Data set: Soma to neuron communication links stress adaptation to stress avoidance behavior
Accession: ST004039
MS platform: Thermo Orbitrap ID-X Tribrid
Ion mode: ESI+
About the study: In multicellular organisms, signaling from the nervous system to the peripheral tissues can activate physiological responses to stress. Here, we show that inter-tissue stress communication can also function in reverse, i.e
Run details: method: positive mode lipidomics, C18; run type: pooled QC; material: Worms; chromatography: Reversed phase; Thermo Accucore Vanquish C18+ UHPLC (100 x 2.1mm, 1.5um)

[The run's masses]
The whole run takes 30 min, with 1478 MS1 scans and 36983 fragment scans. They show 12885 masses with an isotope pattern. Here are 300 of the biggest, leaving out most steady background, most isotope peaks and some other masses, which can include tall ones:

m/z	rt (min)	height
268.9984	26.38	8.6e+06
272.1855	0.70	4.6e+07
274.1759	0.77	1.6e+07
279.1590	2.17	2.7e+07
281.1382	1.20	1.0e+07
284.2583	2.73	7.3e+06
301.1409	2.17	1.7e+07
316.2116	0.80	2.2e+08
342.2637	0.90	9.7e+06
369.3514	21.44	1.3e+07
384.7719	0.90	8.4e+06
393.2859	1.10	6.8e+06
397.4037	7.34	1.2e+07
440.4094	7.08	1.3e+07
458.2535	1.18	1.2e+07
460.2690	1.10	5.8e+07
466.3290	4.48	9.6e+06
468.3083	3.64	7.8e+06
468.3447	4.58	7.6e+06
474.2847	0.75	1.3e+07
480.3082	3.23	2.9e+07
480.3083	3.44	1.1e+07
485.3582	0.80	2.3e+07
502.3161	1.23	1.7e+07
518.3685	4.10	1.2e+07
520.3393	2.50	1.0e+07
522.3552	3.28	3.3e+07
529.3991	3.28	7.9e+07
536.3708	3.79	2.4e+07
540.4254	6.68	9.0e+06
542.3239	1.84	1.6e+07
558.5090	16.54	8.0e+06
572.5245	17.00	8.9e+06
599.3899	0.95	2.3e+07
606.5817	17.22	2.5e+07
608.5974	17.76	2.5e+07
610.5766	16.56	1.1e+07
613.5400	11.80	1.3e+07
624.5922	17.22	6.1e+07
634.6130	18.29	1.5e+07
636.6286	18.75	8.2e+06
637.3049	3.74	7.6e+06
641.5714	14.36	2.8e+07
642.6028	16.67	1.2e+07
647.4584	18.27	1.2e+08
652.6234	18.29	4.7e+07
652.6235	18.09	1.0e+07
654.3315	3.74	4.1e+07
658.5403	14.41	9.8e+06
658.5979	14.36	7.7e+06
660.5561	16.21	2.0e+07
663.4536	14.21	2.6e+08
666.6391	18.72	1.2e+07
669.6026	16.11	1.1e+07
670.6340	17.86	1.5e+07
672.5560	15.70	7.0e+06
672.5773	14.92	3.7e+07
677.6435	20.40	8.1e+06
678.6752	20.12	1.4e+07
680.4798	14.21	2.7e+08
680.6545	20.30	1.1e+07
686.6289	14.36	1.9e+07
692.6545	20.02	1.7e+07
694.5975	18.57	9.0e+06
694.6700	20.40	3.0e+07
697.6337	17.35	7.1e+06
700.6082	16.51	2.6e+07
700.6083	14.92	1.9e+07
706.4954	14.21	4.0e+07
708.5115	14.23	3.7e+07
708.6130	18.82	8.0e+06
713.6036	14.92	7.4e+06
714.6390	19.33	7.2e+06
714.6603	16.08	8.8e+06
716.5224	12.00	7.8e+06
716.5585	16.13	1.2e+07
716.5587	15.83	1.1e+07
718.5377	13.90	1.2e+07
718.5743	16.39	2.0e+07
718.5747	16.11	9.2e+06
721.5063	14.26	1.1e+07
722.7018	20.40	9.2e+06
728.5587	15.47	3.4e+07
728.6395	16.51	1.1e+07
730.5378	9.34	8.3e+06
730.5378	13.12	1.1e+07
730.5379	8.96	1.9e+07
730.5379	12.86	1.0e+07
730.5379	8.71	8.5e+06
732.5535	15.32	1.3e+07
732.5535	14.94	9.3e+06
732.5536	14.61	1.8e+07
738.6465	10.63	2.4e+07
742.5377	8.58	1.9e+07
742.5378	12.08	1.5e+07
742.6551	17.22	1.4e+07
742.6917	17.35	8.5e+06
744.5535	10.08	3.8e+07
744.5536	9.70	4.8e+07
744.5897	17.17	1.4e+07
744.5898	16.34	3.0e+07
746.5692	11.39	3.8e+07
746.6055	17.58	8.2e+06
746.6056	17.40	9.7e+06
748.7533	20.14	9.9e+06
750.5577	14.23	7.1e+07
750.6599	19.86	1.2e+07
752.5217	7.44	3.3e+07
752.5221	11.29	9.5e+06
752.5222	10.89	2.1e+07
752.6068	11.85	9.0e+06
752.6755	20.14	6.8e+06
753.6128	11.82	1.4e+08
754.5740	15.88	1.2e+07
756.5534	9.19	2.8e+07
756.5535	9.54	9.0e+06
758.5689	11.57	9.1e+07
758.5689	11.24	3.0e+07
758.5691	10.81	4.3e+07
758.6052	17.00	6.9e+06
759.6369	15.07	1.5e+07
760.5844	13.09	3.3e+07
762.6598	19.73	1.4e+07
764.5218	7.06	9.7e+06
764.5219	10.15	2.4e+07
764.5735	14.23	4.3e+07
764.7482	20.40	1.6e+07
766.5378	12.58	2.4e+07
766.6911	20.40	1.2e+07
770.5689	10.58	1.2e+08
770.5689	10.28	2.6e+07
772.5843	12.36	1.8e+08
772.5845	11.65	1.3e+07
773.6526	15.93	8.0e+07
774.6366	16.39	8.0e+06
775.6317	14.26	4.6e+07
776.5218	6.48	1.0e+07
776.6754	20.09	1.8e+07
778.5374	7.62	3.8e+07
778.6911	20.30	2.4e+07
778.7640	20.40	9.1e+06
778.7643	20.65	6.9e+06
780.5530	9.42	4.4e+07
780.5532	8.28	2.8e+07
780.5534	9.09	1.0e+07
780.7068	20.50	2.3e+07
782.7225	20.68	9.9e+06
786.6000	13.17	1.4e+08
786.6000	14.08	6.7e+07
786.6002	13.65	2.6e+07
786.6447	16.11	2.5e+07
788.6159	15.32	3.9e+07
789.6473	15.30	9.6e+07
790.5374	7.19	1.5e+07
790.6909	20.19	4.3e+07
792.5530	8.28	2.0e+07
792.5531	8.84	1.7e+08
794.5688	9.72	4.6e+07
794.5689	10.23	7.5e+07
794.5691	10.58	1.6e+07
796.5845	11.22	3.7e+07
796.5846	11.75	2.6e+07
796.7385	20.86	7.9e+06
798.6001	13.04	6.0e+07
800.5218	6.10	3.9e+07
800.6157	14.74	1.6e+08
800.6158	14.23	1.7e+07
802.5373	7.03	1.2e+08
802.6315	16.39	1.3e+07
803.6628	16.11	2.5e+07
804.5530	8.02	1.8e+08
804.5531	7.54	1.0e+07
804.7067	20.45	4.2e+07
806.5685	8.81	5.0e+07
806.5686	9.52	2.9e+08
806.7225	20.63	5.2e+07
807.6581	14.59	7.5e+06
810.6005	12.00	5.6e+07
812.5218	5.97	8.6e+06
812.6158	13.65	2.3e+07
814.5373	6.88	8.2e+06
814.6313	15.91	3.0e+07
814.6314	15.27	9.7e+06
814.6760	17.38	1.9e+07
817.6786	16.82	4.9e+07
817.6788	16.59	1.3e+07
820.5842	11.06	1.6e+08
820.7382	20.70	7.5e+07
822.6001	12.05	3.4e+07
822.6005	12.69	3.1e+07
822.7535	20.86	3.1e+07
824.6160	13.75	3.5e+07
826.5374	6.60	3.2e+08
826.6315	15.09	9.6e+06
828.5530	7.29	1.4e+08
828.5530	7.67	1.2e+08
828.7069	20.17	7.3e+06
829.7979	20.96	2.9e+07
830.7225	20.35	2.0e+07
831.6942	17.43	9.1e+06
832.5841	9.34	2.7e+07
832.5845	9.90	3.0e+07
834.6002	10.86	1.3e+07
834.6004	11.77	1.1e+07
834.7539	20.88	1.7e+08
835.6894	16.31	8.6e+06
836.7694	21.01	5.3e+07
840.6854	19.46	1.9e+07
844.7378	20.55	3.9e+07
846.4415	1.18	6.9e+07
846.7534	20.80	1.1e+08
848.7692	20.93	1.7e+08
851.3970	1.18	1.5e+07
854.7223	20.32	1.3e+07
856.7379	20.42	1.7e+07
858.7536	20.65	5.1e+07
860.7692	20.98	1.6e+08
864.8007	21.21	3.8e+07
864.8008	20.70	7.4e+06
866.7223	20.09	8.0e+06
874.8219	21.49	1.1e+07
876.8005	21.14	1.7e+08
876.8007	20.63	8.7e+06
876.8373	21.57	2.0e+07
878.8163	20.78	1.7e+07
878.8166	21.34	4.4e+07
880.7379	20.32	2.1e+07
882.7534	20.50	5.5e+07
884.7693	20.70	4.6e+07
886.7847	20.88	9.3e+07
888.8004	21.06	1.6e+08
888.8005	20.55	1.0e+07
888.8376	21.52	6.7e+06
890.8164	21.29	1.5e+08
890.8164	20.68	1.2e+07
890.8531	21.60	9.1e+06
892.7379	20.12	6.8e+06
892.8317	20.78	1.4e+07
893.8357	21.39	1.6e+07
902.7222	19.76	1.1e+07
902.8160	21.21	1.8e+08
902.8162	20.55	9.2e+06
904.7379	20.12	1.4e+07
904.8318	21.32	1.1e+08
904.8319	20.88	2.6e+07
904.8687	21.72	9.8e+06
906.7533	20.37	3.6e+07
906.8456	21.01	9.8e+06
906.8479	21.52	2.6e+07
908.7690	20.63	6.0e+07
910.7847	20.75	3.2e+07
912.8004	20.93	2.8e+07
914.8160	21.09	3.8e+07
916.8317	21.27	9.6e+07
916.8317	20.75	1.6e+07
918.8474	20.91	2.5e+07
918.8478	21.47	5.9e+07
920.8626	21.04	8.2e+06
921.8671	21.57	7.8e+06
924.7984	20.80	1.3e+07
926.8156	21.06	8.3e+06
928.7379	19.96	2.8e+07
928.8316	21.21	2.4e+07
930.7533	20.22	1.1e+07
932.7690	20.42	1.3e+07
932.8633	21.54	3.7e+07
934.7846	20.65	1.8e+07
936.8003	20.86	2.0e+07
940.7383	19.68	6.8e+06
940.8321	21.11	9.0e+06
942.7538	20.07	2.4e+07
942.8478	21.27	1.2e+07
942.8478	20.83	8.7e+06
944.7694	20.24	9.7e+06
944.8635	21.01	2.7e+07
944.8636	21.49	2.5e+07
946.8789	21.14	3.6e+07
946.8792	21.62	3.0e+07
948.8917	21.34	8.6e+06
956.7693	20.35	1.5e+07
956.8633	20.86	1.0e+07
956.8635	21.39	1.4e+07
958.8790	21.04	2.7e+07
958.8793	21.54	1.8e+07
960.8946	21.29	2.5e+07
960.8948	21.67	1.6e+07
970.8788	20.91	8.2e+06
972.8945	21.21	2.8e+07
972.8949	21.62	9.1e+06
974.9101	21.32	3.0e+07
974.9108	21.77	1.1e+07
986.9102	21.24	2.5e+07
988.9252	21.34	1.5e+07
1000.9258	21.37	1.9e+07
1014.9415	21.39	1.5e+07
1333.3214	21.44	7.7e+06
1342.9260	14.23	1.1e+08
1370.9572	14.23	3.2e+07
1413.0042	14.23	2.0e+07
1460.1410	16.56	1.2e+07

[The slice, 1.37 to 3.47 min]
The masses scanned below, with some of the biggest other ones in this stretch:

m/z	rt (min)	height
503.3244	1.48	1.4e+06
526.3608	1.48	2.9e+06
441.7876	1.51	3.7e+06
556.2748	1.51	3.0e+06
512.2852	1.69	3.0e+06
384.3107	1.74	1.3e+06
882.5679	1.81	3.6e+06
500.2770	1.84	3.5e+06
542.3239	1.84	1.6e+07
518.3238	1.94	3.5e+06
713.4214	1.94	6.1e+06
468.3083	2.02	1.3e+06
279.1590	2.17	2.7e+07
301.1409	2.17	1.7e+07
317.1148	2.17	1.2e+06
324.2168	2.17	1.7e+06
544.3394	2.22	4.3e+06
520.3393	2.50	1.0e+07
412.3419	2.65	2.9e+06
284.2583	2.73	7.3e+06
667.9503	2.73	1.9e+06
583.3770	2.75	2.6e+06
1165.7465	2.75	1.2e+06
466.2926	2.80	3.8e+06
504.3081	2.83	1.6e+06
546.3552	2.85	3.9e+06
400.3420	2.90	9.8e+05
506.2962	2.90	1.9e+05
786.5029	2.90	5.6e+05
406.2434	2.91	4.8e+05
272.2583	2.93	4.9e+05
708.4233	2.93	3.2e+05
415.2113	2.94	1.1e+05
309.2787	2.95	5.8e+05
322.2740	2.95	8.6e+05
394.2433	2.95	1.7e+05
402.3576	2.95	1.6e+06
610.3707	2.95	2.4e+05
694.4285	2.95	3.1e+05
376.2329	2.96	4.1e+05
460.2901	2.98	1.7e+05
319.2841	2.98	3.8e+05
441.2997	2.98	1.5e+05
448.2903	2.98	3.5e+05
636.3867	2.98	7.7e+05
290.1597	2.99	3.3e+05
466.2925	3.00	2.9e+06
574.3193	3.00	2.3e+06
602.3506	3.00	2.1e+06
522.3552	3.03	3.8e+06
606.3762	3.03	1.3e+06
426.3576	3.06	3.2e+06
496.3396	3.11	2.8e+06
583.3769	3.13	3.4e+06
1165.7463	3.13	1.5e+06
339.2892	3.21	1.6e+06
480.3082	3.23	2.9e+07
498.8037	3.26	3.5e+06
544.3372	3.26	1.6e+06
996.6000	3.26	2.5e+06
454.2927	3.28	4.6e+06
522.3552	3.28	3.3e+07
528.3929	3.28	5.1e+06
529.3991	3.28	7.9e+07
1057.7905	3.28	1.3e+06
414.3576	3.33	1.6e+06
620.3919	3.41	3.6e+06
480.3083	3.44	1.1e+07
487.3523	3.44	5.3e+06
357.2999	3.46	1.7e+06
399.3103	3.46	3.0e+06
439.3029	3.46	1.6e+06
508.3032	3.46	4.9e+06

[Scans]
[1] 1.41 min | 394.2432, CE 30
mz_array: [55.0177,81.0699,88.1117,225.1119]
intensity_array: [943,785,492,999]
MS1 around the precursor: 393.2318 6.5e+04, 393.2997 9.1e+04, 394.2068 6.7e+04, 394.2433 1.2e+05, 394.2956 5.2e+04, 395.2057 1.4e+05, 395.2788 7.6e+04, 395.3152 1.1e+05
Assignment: Ion formula probably C18H36NO8+. Another ion of the same compound would help confirm this. The spectrum may be mixed.
Peaks:
- 88.1117: C5H14N+
- 81.0699: C6H9+
- 55.0177: C3H3O+

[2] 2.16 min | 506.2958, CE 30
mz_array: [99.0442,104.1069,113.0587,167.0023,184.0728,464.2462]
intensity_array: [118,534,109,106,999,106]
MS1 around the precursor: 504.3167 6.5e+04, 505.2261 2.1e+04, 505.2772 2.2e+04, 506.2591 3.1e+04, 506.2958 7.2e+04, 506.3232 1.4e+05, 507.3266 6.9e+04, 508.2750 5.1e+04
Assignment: By mass alone: 104.1069 C5H14NO+, 99.0442 C5H7O2+. Possible markers: 104.1069 (choline). The spectrum may be mixed.

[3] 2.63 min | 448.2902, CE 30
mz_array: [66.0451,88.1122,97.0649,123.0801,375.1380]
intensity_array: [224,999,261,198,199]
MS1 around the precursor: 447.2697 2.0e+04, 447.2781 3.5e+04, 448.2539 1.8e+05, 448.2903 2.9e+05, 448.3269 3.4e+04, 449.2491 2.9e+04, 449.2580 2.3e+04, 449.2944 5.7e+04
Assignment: Ranked ion formulas (unconfirmed): C22H42NO8+ 0.66. If C22H42NO8+: assigned product ions: 123.0801 C8H11O+, 97.0649 C6H9O+.

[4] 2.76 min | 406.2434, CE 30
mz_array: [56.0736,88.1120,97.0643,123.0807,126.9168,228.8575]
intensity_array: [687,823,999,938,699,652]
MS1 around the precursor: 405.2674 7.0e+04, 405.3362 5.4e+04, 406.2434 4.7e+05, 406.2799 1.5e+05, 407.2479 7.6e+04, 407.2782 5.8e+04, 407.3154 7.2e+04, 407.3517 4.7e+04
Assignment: Ion formula probably C19H36NO8+. A better scan would help confirm this.
Peaks:
- 123.0807: C8H11O+
- 97.0643: C6H9O+
- 88.1120: C5H14N+

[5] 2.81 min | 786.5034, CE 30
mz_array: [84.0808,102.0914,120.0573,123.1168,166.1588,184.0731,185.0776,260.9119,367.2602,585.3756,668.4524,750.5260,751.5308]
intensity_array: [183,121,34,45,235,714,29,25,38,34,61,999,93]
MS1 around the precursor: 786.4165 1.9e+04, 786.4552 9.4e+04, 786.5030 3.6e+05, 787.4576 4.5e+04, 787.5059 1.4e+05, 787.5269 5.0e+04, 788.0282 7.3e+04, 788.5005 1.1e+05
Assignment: The ion is best explained as C45H73NO8P+.
Peaks:
- 184.0731: C5H15NO4P+
- 166.1588: C11H20N+
- 123.1168: C9H15+
- 102.0914: C5H12NO+
- 84.0808: C5H10N+

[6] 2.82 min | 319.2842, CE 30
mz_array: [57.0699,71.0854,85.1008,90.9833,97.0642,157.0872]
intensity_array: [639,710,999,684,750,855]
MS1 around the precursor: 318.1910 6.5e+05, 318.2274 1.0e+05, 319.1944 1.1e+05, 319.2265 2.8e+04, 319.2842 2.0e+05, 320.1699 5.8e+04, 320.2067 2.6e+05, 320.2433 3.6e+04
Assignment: C18H39O4+; most likely C18H38O4 as [M+H]+. No structure assigned.
Peaks:
- 97.0642: C6H9O+
- 85.1008: C6H13+
- 71.0854: C5H11+
- 57.0699: C4H9+

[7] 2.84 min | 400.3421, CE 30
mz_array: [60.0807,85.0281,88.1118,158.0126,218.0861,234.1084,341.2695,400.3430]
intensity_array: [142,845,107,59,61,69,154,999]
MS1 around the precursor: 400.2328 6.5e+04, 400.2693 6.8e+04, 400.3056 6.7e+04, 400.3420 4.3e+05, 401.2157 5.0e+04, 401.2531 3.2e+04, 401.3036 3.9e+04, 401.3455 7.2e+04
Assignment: Fragments are those of a acylcarnitine. Mass fits CAR 16:0, C23H45NO4, as [M+H]+.
Peaks:
- 400.3430: precursor
- 88.1118: C5H14N+
- 85.0281: C4H5O2+
- 60.0807: C3H10N+

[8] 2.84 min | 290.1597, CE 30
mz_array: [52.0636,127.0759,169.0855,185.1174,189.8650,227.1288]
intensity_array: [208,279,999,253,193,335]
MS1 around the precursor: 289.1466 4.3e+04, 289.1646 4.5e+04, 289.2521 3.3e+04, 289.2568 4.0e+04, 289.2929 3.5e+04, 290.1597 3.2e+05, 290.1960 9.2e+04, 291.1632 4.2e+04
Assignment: C13H24NO6+; most likely C13H20O6 as [M+NH4]+. No structure assigned.
Peaks:
- 185.1174: C10H17O3+
- 169.0855: C9H13O3+
- 127.0759: C7H11O2+

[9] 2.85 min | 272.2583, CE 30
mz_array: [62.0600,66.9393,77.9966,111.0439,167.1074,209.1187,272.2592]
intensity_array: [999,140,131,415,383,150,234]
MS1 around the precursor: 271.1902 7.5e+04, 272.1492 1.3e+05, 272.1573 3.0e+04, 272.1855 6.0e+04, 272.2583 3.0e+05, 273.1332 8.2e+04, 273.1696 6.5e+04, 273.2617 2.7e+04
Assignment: Lipid: NAE 14:0 (C16H33NO2, [M+H]+). Branching and the place of the chain on the backbone are not determined.
Peaks:
- 272.2592: precursor
- 62.0600: C2H8NO+

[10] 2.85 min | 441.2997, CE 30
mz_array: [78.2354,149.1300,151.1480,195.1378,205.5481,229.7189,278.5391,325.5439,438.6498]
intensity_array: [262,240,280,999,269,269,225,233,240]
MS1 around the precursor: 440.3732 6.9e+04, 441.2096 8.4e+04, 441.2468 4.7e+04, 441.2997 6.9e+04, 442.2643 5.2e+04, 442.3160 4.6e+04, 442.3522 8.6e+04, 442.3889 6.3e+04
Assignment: Ion formula probably C28H41O4+. Much of the strong signal is not assigned to this ion. The spectrum may be mixed.

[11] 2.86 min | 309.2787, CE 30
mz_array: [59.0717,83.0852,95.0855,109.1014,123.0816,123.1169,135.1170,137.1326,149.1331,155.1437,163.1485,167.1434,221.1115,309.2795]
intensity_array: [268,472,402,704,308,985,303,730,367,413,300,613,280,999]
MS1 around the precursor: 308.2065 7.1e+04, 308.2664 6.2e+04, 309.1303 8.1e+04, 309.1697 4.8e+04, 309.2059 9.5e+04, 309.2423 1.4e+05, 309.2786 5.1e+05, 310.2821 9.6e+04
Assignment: Composition C20H37O2+; not identified further.
Peaks:
- 309.2795: precursor
- 167.1434: C11H19O+
- 163.1485: C12H19+
- 155.1437: C10H19O+
- 149.1331: C11H17+
- 137.1326: C10H17+
- 135.1170: C10H15+
- 123.1169: C9H15+
- 109.1014: C8H13+
- 95.0855: C7H11+
- 83.0852: C6H11+

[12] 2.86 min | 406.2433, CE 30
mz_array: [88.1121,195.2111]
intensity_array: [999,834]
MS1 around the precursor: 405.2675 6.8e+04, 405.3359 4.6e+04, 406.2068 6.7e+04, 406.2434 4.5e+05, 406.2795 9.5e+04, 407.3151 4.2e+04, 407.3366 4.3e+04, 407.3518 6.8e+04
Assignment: Ion formula probably C19H36NO8+. A better scan would help confirm this.
Peaks:
- 195.2111: C14H27+
- 88.1121: C5H14N+

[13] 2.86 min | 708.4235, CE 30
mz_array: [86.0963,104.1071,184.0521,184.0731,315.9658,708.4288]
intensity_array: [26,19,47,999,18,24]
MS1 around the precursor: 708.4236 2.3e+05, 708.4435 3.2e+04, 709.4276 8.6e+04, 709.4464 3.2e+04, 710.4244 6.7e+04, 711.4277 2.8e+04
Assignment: Ranked ion formulas (unconfirmed): C39H63ClNO8+ 0.11.

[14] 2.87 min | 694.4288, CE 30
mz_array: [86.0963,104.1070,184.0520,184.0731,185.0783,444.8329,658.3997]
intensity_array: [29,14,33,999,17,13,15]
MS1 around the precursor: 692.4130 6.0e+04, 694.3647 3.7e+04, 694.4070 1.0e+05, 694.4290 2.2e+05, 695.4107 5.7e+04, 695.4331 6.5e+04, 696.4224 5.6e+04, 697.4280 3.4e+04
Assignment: Ion formula probably C34H65NO11P+. Another ion of the same compound would help confirm this.
Peaks:
- 184.0731: C5H15NO4P+

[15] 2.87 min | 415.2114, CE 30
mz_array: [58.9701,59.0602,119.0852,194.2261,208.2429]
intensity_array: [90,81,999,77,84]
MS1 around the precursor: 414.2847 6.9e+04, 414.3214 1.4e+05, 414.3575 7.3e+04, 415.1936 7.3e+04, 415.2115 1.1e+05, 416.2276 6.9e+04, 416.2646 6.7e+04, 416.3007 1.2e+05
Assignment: Composition C24H31O6+; not identified further. A better scan would help confirm this. The spectrum may be mixed.
Peaks:
- 119.0852: C9H11+
Candidates, with the chance of each:
- Schizandrin, COc1cc2c(c(OC)c1OC)-c1c(cc(OC)c(OC)c1OC)CC(C)(O)C(C)C2 as [M+H-H2O]+ (0.21)
- Dimethyldibenzylidene sorbitol, Cc1ccc(C2OC3COC(c4ccc(C)c(C)c4)OC3C(C(O)CO)O2)cc1C as [M+H]+ (0.05)
- CCc1ccc(C2OC3COC(c4ccc(CC)cc4)OC3C(C(O)CO)O2)cc1 as [M+H]+ (0.03)
- not listed (0.71)

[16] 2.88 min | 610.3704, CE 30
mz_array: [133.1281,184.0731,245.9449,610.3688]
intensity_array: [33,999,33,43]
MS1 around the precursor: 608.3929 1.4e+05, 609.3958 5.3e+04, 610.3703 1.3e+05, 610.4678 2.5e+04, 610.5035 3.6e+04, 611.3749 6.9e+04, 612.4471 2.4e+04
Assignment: Likely the lipid PC 21:1;O2 (C29H56NO10P, [M+H]+).
Peaks:
- 610.3688: precursor
- 184.0731: C5H15NO4P+

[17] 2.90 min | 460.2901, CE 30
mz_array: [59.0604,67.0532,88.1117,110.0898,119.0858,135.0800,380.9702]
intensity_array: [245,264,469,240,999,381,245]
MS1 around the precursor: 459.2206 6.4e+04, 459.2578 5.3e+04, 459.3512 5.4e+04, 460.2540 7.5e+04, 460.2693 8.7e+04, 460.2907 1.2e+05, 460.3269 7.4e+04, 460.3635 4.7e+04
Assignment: Ion formula probably C23H42NO8+. The call may need more than this one scan. The spectrum may be mixed.
Peaks:
- 135.0800: C9H11O+
- 119.0858: C9H11+
- 67.0532: C5H7+

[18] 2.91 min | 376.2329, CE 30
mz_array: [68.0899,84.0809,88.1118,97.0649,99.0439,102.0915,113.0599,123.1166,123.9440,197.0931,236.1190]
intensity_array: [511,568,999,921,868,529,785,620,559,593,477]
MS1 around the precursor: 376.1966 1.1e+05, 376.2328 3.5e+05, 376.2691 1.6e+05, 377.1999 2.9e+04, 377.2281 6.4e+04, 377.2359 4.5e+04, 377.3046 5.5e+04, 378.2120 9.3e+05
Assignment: Ion formula probably C18H34NO7+. A better scan would help confirm this.
Peaks:
- 123.1166: C9H15+
- 113.0599: C6H9O2+
- 102.0915: C5H12NO+
- 99.0439: C5H7O2+
- 97.0649: C6H9O+
- 88.1118: C5H14N+
- 84.0809: C5H10N+

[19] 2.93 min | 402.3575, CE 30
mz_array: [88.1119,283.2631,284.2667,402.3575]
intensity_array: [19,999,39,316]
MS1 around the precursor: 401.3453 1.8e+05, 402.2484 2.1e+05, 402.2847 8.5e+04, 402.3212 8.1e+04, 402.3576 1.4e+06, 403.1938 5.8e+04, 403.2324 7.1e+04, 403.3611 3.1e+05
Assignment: Composition C23H48NO4+; not identified further.
Peaks:
- 402.3575: precursor
- 283.2631: C18H35O2+

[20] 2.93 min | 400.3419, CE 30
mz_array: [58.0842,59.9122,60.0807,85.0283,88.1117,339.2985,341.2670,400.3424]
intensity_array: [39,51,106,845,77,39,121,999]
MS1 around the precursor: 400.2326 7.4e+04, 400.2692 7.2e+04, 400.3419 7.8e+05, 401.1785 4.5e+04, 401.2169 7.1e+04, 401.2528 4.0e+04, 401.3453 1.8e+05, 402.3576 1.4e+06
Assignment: Lipid: CAR 16:0 (C23H45NO4, [M+H]+).
Peaks:
- 400.3424: precursor
- 341.2670: C20H37O4+ (C3H9N lost)
- 88.1117: C5H14N+
- 85.0283: C4H5O2+
- 60.0807: C3H10N+

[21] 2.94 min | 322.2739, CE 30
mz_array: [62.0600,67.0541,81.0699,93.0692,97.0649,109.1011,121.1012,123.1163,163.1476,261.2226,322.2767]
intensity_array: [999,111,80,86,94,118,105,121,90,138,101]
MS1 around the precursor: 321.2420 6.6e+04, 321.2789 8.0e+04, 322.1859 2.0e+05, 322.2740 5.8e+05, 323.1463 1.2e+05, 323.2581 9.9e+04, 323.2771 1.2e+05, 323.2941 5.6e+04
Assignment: Level 3: NAE 18:3 | C20H35NO2 | [M+H]+.
Peaks:
- 322.2767: precursor
- 163.1476: C12H19+
- 123.1163: C9H15+
- 121.1012: C9H13+
- 109.1011: C8H13+
- 97.0649: C6H9O+
- 93.0692: C7H9+
- 81.0699: C6H9+
- 67.0541: C5H7+
- 62.0600: C2H8NO+

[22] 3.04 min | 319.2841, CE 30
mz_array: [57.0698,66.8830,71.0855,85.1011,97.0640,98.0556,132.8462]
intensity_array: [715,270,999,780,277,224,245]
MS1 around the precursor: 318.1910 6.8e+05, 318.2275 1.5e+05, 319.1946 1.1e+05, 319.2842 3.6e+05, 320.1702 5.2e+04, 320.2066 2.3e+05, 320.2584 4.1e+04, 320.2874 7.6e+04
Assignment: C18H39O4+; most likely C18H38O4 as [M+H]+. No structure assigned.
Peaks:
- 97.0640: C6H9O+
- 85.1011: C6H13+
- 71.0855: C5H11+
- 57.0698: C4H9+

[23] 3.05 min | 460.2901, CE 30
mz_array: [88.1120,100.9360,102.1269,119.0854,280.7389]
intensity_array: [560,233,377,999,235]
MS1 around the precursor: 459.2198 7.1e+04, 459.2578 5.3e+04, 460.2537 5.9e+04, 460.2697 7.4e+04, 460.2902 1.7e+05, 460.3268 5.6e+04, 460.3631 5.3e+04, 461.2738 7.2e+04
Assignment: By mass alone: 119.0854 C9H11+, 88.1120 C5H14N+. The spectrum may be mixed.

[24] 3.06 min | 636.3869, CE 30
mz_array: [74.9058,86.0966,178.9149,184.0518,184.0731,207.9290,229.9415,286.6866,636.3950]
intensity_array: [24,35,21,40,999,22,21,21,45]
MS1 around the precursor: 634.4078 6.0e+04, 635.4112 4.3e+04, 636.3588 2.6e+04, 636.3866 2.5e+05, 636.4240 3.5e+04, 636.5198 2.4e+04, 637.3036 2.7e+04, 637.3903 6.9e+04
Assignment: Ion formula probably C31H59NO10P+.
Peaks:
- 184.0731: C5H15NO4P+

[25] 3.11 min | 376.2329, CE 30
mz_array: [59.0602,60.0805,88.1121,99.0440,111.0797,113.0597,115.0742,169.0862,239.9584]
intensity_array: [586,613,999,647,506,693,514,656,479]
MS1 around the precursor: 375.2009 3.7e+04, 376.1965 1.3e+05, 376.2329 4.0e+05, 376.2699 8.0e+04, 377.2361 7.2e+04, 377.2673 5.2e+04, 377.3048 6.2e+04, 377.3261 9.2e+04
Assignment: Ion formula probably C18H34NO7+. A better scan would help confirm this.
Peaks:
- 169.0862: C9H13O3+
- 115.0742: C6H11O2+
- 113.0597: C6H9O2+
- 111.0797: C7H11O+
- 99.0440: C5H7O2+
- 88.1121: C5H14N+
- 60.0805: C3H10N+

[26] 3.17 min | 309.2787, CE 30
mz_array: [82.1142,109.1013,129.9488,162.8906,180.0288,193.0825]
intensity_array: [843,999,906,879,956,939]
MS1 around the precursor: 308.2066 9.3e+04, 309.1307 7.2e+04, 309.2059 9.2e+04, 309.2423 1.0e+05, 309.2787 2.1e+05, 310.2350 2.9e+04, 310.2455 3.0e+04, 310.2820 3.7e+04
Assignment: Ion formula probably C20H37O2+. Much of the strong signal is not assigned to this ion. The spectrum may be mixed.

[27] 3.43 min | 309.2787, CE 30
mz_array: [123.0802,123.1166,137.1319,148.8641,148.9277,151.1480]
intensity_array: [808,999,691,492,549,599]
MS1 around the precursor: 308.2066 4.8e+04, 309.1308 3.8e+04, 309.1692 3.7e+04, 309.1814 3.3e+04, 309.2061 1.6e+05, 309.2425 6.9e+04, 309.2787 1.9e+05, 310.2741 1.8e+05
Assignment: Composition C20H37O2+; not identified further.
Peaks:
- 151.1480: C11H19+
- 137.1319: C10H17+
- 123.1166: C9H15+
- 123.0802: C8H11O+

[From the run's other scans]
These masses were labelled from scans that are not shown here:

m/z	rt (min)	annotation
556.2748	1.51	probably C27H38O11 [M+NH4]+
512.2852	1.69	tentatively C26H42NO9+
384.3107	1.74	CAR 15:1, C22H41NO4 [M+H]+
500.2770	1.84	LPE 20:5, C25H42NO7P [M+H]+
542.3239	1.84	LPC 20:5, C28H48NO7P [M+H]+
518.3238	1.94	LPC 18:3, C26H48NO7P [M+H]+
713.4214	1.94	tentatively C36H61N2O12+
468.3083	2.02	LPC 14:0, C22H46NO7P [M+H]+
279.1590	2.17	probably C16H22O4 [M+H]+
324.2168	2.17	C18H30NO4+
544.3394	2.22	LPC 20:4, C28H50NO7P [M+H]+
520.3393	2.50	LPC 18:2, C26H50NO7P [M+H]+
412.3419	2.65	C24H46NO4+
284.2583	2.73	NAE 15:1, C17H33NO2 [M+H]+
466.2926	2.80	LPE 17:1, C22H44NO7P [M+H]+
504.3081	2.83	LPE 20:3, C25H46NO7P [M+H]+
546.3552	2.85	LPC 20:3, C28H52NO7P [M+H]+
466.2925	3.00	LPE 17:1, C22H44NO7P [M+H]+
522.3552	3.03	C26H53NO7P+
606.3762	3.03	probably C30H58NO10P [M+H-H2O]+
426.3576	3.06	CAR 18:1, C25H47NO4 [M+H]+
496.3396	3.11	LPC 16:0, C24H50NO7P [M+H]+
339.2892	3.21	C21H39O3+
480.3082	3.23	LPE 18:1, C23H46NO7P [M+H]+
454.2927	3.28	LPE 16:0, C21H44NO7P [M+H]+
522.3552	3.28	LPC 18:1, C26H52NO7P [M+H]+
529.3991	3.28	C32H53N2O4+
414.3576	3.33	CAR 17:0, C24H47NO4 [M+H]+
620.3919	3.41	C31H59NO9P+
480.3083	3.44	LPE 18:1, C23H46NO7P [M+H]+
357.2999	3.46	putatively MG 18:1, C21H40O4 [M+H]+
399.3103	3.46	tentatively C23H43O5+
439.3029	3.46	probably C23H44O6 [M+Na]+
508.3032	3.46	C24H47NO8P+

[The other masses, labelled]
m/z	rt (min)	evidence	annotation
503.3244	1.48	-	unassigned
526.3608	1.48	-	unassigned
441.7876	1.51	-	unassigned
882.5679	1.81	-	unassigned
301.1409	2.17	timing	probably [M+Na]+ of the molecule that gives 279.1590 (C16H22O4)
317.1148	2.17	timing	probably [M+K]+ of the molecule that gives 279.1590 (C16H22O4)
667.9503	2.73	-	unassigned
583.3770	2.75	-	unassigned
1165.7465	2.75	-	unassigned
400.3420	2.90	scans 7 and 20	CAR 16:0, C23H45NO4 [M+H]+
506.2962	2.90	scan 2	unassigned
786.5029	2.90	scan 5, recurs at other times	C45H73NO8P+ (perhaps background, or a peak's tail)
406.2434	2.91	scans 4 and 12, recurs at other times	tentatively C19H36NO8+ (perhaps background, or a peak's tail)
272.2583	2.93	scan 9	NAE 14:0, C16H33NO2 [M+H]+
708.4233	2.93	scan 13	unassigned
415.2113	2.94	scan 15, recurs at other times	probably C24H31O6+ (the spectrum may be mixed) (perhaps background, or a peak's tail)
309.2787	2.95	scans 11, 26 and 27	C20H37O2+
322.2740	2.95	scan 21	NAE 18:3, C20H35NO2 [M+H]+
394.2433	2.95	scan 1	tentatively C18H36NO8+ (the spectrum may be mixed)
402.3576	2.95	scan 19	C23H48NO4+
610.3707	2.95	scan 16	likely PC 21:1;O2, C29H56NO10P [M+H]+
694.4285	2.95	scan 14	tentatively C34H65NO11P+
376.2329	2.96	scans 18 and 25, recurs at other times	tentatively C18H34NO7+ (perhaps background, or a peak's tail)
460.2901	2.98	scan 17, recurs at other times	tentatively C23H42NO8+ (the spectrum may be mixed) (perhaps background, or a peak's tail)
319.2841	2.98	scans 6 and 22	probably C18H38O4 [M+H]+
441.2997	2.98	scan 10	tentatively C28H41O4+ (the spectrum may be mixed)
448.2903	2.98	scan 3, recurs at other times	unassigned (perhaps background, or a peak's tail)
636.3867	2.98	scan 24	tentatively C31H59NO10P+
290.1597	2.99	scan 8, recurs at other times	probably C13H20O6 [M+NH4]+ (perhaps background, or a peak's tail)
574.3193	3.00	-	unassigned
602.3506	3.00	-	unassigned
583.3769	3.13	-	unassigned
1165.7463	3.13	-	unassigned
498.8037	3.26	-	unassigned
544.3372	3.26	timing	probably [M+Na]+ of the molecule that gives 522.3552 (LPC 18:1)
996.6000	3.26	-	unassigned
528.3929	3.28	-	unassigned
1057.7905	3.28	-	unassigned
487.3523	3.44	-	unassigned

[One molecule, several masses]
- At 2.17 min, 3 masses probably come from one molecule, C16H22O4: 279.1590 [M+H]+, 301.1409 [M+Na]+ and 317.1148 [M+K]+.
- At 3.28 min, 2 masses probably come from one molecule, LPC 18:1 (C26H52NO7P): 522.3552 [M+H]+ and 544.3372 [M+Na]+.